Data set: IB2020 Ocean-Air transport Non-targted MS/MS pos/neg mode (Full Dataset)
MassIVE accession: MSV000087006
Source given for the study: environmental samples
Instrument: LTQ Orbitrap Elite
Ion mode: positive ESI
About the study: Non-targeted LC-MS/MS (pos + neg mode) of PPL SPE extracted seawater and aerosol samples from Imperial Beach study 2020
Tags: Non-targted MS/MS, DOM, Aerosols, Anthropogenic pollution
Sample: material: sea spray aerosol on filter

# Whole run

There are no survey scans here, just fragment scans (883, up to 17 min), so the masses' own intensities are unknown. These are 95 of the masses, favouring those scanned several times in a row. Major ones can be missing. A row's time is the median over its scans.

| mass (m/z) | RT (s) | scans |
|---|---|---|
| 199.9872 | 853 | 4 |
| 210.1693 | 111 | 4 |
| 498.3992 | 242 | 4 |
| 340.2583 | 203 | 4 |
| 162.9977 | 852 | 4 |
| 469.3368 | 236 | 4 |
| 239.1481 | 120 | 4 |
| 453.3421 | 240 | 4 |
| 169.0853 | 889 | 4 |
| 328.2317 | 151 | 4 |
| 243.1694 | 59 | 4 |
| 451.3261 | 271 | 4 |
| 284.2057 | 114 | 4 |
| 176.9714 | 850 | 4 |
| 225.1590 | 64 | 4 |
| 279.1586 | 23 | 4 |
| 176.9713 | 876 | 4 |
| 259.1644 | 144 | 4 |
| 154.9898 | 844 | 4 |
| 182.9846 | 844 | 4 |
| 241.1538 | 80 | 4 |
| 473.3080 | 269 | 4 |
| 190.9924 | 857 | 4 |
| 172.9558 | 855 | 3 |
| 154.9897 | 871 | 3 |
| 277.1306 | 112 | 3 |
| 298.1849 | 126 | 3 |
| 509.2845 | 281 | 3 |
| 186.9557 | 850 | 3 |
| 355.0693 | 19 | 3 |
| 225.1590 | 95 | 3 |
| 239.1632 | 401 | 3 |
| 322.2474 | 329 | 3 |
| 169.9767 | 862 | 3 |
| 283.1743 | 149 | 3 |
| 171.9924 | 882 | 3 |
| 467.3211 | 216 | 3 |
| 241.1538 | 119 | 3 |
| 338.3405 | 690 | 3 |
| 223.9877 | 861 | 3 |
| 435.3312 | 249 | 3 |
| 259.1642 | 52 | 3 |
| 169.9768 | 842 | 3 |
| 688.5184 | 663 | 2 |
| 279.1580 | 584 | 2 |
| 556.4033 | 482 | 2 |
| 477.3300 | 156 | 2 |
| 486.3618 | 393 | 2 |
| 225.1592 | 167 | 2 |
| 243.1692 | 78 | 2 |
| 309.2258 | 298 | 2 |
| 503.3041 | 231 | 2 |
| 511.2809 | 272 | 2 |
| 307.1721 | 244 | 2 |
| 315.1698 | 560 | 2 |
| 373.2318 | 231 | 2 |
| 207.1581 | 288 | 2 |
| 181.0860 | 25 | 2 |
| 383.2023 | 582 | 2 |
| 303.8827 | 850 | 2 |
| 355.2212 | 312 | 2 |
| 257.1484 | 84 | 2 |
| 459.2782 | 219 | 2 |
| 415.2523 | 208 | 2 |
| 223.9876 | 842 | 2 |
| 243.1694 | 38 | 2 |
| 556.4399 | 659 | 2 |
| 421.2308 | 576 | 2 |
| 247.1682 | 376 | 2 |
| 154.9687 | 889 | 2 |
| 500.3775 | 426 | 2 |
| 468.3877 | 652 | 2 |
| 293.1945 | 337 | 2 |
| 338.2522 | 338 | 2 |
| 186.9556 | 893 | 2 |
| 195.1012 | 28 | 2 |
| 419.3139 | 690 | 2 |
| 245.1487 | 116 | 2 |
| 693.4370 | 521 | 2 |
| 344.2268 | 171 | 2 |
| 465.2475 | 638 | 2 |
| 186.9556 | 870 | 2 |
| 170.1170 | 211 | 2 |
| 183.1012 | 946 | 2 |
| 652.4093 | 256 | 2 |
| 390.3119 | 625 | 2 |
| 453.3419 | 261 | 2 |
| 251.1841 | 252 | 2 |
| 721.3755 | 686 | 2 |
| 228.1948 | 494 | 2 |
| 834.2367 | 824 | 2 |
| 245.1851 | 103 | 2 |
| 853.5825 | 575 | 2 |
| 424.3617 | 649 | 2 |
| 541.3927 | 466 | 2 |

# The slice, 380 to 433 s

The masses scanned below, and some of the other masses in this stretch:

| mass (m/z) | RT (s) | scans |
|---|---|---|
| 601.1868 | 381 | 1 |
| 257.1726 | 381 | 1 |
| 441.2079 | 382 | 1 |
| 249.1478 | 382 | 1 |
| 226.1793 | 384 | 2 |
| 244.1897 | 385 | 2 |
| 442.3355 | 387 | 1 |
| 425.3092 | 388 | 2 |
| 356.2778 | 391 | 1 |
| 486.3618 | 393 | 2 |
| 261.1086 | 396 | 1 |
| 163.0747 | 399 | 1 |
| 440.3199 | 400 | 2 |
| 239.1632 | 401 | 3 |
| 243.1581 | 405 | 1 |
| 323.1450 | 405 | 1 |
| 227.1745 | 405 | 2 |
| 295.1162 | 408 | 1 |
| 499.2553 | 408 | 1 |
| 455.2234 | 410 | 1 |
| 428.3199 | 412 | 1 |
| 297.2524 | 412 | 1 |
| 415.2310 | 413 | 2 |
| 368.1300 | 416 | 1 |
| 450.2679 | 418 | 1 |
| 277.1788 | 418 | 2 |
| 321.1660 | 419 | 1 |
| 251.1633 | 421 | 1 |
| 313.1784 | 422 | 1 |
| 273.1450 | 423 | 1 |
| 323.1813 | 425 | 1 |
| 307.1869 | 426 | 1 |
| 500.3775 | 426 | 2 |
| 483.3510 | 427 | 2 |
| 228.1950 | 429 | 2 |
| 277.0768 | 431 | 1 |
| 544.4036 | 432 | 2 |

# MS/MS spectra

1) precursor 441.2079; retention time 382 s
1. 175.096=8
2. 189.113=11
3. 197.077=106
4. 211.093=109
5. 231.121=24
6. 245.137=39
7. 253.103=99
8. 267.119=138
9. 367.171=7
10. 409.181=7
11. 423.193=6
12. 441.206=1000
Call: Ion formula probably C20H34NaO9+.
Annotated peaks: 175.096 = C8H15O4+; 197.077 = C8H14NaO4+; 211.093 = C9H16NaO4+; 231.121 = C11H19O5+; 245.137 = C12H21O5+; 253.103 = C11H18NaO5+; 267.119 = C12H20NaO5+; 367.171 = C17H28NaO7+; 409.181 = C19H30NaO8+; 441.206 = C20H34NaO9+ precursor

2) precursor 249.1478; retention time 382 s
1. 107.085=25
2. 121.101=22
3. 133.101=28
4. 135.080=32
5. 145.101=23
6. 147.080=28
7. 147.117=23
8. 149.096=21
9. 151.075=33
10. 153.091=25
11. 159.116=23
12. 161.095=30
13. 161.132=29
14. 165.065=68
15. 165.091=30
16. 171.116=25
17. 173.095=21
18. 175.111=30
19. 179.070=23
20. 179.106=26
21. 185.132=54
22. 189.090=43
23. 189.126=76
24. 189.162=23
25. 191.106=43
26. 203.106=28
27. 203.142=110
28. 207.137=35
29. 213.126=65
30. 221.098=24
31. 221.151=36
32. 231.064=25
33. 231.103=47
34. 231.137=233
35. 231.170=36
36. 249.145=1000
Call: [M+H]+ of C15H20O3. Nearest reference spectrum Terrecyclic Acid, C=C1C(=O)CC2C3CCC(C(=O)O)C12CC3(C)C; the fit is partial, so an isomer is as likely.
Annotated peaks: 107.085 = C8H11+; 121.101 = C9H13+; 133.101 = C10H13+; 145.101 = C11H13+; 147.080 = C10H11O+; 147.117 = C11H15+; 151.075 = C9H11O2+; 153.091 = C9H13O2+; 159.116 = C12H15+; 161.095 = C11H13O+; 161.132 = C12H17+; 165.091 = C10H13O2+; 171.116 = C13H15+; 173.095 = C12H13O+; 175.111 = C12H15O+; 179.070 = C10H11O3+; 185.132 = C14H17+; 189.126 = C13H17O+; 203.142 = C14H19O+; 207.137 = C13H19O2+; 213.126 = C15H17O+; 231.137 = C15H19O2+; 249.145 = C15H21O3+ precursor

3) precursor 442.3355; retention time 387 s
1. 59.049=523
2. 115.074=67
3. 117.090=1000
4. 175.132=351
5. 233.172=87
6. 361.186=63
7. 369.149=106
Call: Likely PPG (7), CC(O)COC(C)COC(C)COC(C)COC(C)COC(C)COC(C)CO (C21H44O8, [M+NH4]+). Class: Organooxygen compounds.
Candidates for C21H44O8 [M+NH4]+, with the chance of each: PPG (7), CC(O)COC(C)COC(C)COC(C)COC(C)COC(C)COC(C)CO: 0.84; CC(O)COCC(C)OCC(C)OCC(C)OCC(C)OCC(C)OCC(C)O: 0.03; other: 0.13
Annotated peaks: 59.049 = C3H7O+; 115.074 = C6H11O2+; 117.090 = C6H13O2+; 175.132 = C9H19O3+

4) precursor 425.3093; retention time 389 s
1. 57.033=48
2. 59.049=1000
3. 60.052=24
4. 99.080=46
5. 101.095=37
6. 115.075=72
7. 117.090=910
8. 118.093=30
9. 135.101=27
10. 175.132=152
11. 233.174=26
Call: Comes out with scan 3, and together they fit one molecule, C21H44O8, as [M+NH4]+ there and [M+H]+ here. [M+H]+ of PPG (7) (C21H44O8); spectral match. C(C)(CO)OCC(C)OCC(C)OCC(C)OCC(C)OCC(C)OCC(C)O Stereochemistry is not determined.
Annotated peaks: 57.033 = C3H5O+; 59.049 = C3H7O+; 99.080 = C6H11O+; 115.075 = C6H11O2+; 117.090 = C6H13O2+; 175.132 = C9H19O3+; 233.174 = C12H25O4+

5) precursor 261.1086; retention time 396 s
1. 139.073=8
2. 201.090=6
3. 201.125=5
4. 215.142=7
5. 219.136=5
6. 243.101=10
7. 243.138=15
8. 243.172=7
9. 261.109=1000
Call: Ion formula probably C13H18NaO4+. This scan alone may not settle the call.

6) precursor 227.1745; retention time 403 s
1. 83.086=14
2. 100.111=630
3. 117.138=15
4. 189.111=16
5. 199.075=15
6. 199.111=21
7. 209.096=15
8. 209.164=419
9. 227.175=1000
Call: [M+H]+ of C12H22N2O2; best candidate, uncertain: 1,8-diazacyclotetradecane-2,7-dione, O=C1CCCCC(=O)NCCCCCCN1.
Candidates for C12H22N2O2 [M+H]+, with the chance of each: 1,8-diazacyclotetradecane-2,7-dione, O=C1CCCCC(=O)NCCCCCCN1: 0.63; other: 0.37
Annotated peaks: 100.111 = C6H14N+; 209.164 = C12H21N2O+; 227.175 = C12H23N2O2+ precursor

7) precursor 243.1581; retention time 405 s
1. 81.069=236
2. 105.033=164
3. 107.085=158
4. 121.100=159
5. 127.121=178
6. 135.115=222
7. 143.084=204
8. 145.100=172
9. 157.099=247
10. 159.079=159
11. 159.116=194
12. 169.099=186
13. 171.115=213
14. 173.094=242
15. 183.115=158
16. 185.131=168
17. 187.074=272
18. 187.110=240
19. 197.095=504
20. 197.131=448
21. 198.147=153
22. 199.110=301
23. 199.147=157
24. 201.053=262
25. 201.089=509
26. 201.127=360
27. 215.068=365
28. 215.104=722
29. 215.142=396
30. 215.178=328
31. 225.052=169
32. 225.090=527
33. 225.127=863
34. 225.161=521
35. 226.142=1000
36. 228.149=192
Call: Composition C13H23O4+; not identified further. This ion alone may not settle the call.

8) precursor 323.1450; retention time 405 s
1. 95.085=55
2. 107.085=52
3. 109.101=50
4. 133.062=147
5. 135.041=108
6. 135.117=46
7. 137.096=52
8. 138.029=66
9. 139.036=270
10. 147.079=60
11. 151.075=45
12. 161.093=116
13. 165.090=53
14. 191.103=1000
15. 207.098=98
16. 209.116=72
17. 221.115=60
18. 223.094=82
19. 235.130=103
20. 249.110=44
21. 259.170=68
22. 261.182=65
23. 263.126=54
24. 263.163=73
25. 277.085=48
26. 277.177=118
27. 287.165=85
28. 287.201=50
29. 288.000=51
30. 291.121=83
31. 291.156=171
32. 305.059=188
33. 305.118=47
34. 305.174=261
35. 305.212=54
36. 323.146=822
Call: C15H24NaO6+; most likely C15H24O6 as [M+Na]+. No structure assigned.
Annotated peaks: 95.085 = C7H11+; 107.085 = C8H11+; 109.101 = C8H13+; 133.062 = C7H10NaO+; 135.041 = C6H8NaO2+; 135.117 = C10H15+; 137.096 = C9H13O+; 139.036 = C5H8NaO3+; 147.079 = C10H11O+; 151.075 = C9H11O2+; 161.093 = C9H14NaO+; 165.090 = C10H13O2+; 191.103 = C10H16NaO2+; 207.098 = C10H16NaO3+; 209.116 = C12H17O3+; 249.110 = C14H17O4+; 263.126 = C15H19O4+; 323.146 = C15H24NaO6+ precursor

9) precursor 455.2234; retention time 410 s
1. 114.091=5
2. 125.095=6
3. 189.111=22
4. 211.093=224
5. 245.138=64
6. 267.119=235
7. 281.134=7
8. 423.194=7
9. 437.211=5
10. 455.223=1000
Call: Ion formula probably C21H36NaO9+.
Annotated peaks: 189.111 = C9H17O4+; 211.093 = C9H16NaO4+; 245.138 = C12H21O5+; 267.119 = C12H20NaO5+; 455.223 = C21H36NaO9+ precursor

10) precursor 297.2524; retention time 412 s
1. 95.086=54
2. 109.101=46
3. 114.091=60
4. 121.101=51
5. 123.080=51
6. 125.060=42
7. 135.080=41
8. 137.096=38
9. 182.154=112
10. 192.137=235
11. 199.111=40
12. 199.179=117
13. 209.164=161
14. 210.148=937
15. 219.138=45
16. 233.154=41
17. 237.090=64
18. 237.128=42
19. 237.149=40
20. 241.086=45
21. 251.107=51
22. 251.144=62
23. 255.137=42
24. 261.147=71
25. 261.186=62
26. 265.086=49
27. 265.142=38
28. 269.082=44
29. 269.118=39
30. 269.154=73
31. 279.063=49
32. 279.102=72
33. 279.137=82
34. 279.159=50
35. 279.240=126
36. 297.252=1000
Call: C17H33N2O2+; most likely C17H32N2O2 as [M+H]+. No structure assigned.
Annotated peaks: 95.086 = C7H11+; 109.101 = C8H13+; 114.091 = C6H12NO+; 121.101 = C9H13+; 123.080 = C8H11O+; 125.060 = C7H9O2+; 135.080 = C9H11O+; 137.096 = C9H13O+; 182.154 = C11H20NO+; 199.179 = C11H23N2O+; 209.164 = C12H21N2O+; 210.148 = C12H20NO2+; 297.252 = C17H33N2O2+ precursor

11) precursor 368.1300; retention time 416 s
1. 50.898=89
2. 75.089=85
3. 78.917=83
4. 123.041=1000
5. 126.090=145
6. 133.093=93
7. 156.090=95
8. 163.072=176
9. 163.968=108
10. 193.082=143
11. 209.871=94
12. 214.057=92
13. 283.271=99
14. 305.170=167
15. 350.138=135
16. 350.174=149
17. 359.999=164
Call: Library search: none. Tentative formulas, best first: C15H23NNaO8+ 0.10.

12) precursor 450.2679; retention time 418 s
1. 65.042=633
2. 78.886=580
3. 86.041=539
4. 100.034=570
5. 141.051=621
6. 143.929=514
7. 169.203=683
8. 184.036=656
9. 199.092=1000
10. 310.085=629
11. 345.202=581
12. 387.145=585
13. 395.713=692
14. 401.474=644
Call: Ion formula probably C21H40NO9+. This ion alone may not settle the call.

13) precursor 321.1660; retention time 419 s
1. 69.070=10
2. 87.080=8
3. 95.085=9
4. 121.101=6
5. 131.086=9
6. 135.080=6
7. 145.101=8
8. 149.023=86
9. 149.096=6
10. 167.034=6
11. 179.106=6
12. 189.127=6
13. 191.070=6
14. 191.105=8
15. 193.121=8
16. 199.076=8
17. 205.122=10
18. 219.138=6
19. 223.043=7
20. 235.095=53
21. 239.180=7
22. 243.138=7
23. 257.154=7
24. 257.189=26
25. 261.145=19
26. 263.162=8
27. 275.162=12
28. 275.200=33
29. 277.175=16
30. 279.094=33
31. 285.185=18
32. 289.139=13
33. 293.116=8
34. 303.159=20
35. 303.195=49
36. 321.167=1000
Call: Ion formula probably C16H26NaO5+. This scan alone may not settle the call.

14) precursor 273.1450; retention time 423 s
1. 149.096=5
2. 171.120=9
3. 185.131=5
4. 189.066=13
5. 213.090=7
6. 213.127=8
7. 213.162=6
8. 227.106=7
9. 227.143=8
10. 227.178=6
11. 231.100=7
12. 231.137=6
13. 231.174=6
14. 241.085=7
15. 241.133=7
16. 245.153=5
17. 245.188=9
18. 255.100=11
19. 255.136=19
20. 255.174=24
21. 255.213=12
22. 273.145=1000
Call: Composition C15H22NaO3+; not identified further. This ion alone may not settle the call.

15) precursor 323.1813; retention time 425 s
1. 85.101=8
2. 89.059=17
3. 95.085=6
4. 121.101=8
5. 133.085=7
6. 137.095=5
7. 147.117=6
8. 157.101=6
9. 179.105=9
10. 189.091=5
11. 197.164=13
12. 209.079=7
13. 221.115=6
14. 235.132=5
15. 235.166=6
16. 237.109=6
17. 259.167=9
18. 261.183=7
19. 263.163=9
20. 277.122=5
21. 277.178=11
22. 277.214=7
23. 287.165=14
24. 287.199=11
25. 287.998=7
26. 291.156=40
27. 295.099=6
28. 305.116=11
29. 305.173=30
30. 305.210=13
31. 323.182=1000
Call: Ion formula probably C16H28NaO5+.

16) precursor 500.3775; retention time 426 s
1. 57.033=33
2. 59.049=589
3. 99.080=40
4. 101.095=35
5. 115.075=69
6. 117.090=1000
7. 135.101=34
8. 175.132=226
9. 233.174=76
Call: Likely PPG (8), CC(O)COC(C)COC(C)COC(C)COC(C)COC(C)COC(C)COC(C)CO (C24H50O9, [M+NH4]+).
Candidates for C24H50O9 [M+NH4]+, with the chance of each: PPG (8), CC(O)COC(C)COC(C)COC(C)COC(C)COC(C)COC(C)COC(C)CO: 0.72; CC(O)COC(C)COC(C)COC(C)COCC(C)OCC(C)OCC(C)OCC(C)O: 0.06; other: 0.22
Annotated peaks: 59.049 = C3H7O+; 99.080 = C6H11O+; 115.075 = C6H11O2+; 117.090 = C6H13O2+; 175.132 = C9H19O3+; 233.174 = C12H25O4+

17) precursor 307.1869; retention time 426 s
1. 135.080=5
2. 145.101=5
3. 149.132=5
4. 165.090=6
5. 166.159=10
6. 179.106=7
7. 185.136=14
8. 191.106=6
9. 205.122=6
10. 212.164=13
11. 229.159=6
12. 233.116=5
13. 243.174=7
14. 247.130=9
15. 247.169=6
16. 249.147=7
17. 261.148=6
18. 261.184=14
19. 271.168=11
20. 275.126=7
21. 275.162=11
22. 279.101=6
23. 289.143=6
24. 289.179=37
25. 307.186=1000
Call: Ion formula probably C16H28NaO4+. This ion alone may not settle the call.

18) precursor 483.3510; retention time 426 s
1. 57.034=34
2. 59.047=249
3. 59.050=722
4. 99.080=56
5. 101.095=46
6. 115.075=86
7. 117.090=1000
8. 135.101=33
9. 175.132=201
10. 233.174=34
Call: Comes out with scan 16, and the two masses fit one molecule, C24H50O9, as [M+NH4]+ there and [M+H]+ here. [M+H]+ of C24H50O9; best candidate, uncertain: PPG (8), CC(O)COC(C)COC(C)COC(C)COC(C)COC(C)COC(C)COC(C)CO. Class: Organooxygen compounds.
Candidates for C24H50O9 [M+H]+, with the chance of each: PPG (8), CC(O)COC(C)COC(C)COC(C)COC(C)COC(C)COC(C)COC(C)CO: 0.68; other: 0.32
Annotated peaks: 59.050 = C3H7O+; 99.080 = C6H11O+; 101.095 = C6H13O+; 115.075 = C6H11O2+; 117.090 = C6H13O2+; 175.132 = C9H19O3+

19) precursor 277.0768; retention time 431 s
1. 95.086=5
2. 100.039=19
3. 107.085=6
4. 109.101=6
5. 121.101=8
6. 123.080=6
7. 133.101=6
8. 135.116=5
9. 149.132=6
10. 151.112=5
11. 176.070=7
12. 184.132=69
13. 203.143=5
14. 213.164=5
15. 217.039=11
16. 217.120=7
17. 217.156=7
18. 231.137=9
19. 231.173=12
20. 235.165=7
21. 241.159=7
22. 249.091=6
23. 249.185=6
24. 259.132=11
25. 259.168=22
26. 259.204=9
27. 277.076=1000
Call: Ion formula probably C19H14Cl+. This spectrum alone may not be enough to confirm it.

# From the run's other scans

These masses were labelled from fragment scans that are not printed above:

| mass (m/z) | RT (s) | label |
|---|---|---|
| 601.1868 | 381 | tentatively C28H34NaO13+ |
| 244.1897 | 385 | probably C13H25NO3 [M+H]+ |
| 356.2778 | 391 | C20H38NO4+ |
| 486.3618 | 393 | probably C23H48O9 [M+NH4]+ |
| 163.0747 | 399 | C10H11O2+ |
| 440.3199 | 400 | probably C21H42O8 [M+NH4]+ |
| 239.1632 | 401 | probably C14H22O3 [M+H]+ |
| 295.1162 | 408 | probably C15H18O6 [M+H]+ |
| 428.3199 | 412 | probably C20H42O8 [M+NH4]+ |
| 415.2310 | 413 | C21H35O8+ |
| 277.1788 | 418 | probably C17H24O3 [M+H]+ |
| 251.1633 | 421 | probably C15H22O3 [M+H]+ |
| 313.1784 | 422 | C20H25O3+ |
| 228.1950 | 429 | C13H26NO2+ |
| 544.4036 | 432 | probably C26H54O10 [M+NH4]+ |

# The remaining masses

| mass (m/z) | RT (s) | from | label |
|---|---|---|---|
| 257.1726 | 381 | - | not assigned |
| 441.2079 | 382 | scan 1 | tentatively C20H34NaO9+ |
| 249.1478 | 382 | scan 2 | tentatively Terrecyclic Acid or an isomer, C15H20O3 [M+H]+ |
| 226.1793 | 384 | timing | probably [M+H-H2O]+ of the molecule that gives 244.1897 (C13H25NO3) |
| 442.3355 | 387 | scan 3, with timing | probably [M+NH4]+ of the molecule that gives 425.3092 (putatively PPG (7)), usually a lab contaminant |
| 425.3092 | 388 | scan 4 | putatively PPG (7), C21H44O8 [M+H]+, usually a lab contaminant |
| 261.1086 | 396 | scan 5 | tentatively C13H18NaO4+ |
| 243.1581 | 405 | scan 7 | probably C13H23O4+ |
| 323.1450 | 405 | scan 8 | probably C15H24O6 [M+Na]+ |
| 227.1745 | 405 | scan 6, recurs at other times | tentatively 1,8-diazacyclotetradecane-2,7-dione, C12H22N2O2 [M+H]+, usually a lab contaminant (perhaps background, or a peak's tail) |
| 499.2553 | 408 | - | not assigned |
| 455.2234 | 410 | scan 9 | tentatively C21H36NaO9+ |
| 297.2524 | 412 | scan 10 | probably C17H32N2O2 [M+H]+ |
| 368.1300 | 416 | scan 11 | not assigned |
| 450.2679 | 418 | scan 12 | tentatively C21H40NO9+ |
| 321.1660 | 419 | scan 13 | tentatively C16H26NaO5+ |
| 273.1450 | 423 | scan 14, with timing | probably [M+Na]+ of the molecule that gives 251.1633 (C15H22O3) |
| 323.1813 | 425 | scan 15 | tentatively C16H28NaO5+ |
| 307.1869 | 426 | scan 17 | tentatively C16H28NaO4+ |
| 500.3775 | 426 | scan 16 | likely PPG (8), C24H50O9 [M+NH4]+, usually a lab contaminant |
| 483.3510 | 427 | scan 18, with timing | probably [M+H]+ of the molecule that gives 500.3775 (likely PPG (8)), usually a lab contaminant |
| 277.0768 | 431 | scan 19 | tentatively C19H14Cl+ |

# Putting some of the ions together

- At 385 s, 2 masses probably come from one molecule, C13H25NO3: 244.1897 [M+H]+ and 226.1793 [M+H-H2O]+.
- At 388 s, 2 masses probably come from one molecule, putatively PPG (7) (C21H44O8), usually a lab contaminant: 425.3092 [M+H]+ and 442.3355 [M+NH4]+.
- At 421 s, 2 masses probably come from one molecule, C15H22O3: 251.1633 [M+H]+ and 273.1450 [M+Na]+.
- At 426 s, 2 masses probably come from one molecule, likely PPG (8) (C24H50O9), usually a lab contaminant: 500.3775 [M+NH4]+ and 483.3510 [M+H]+.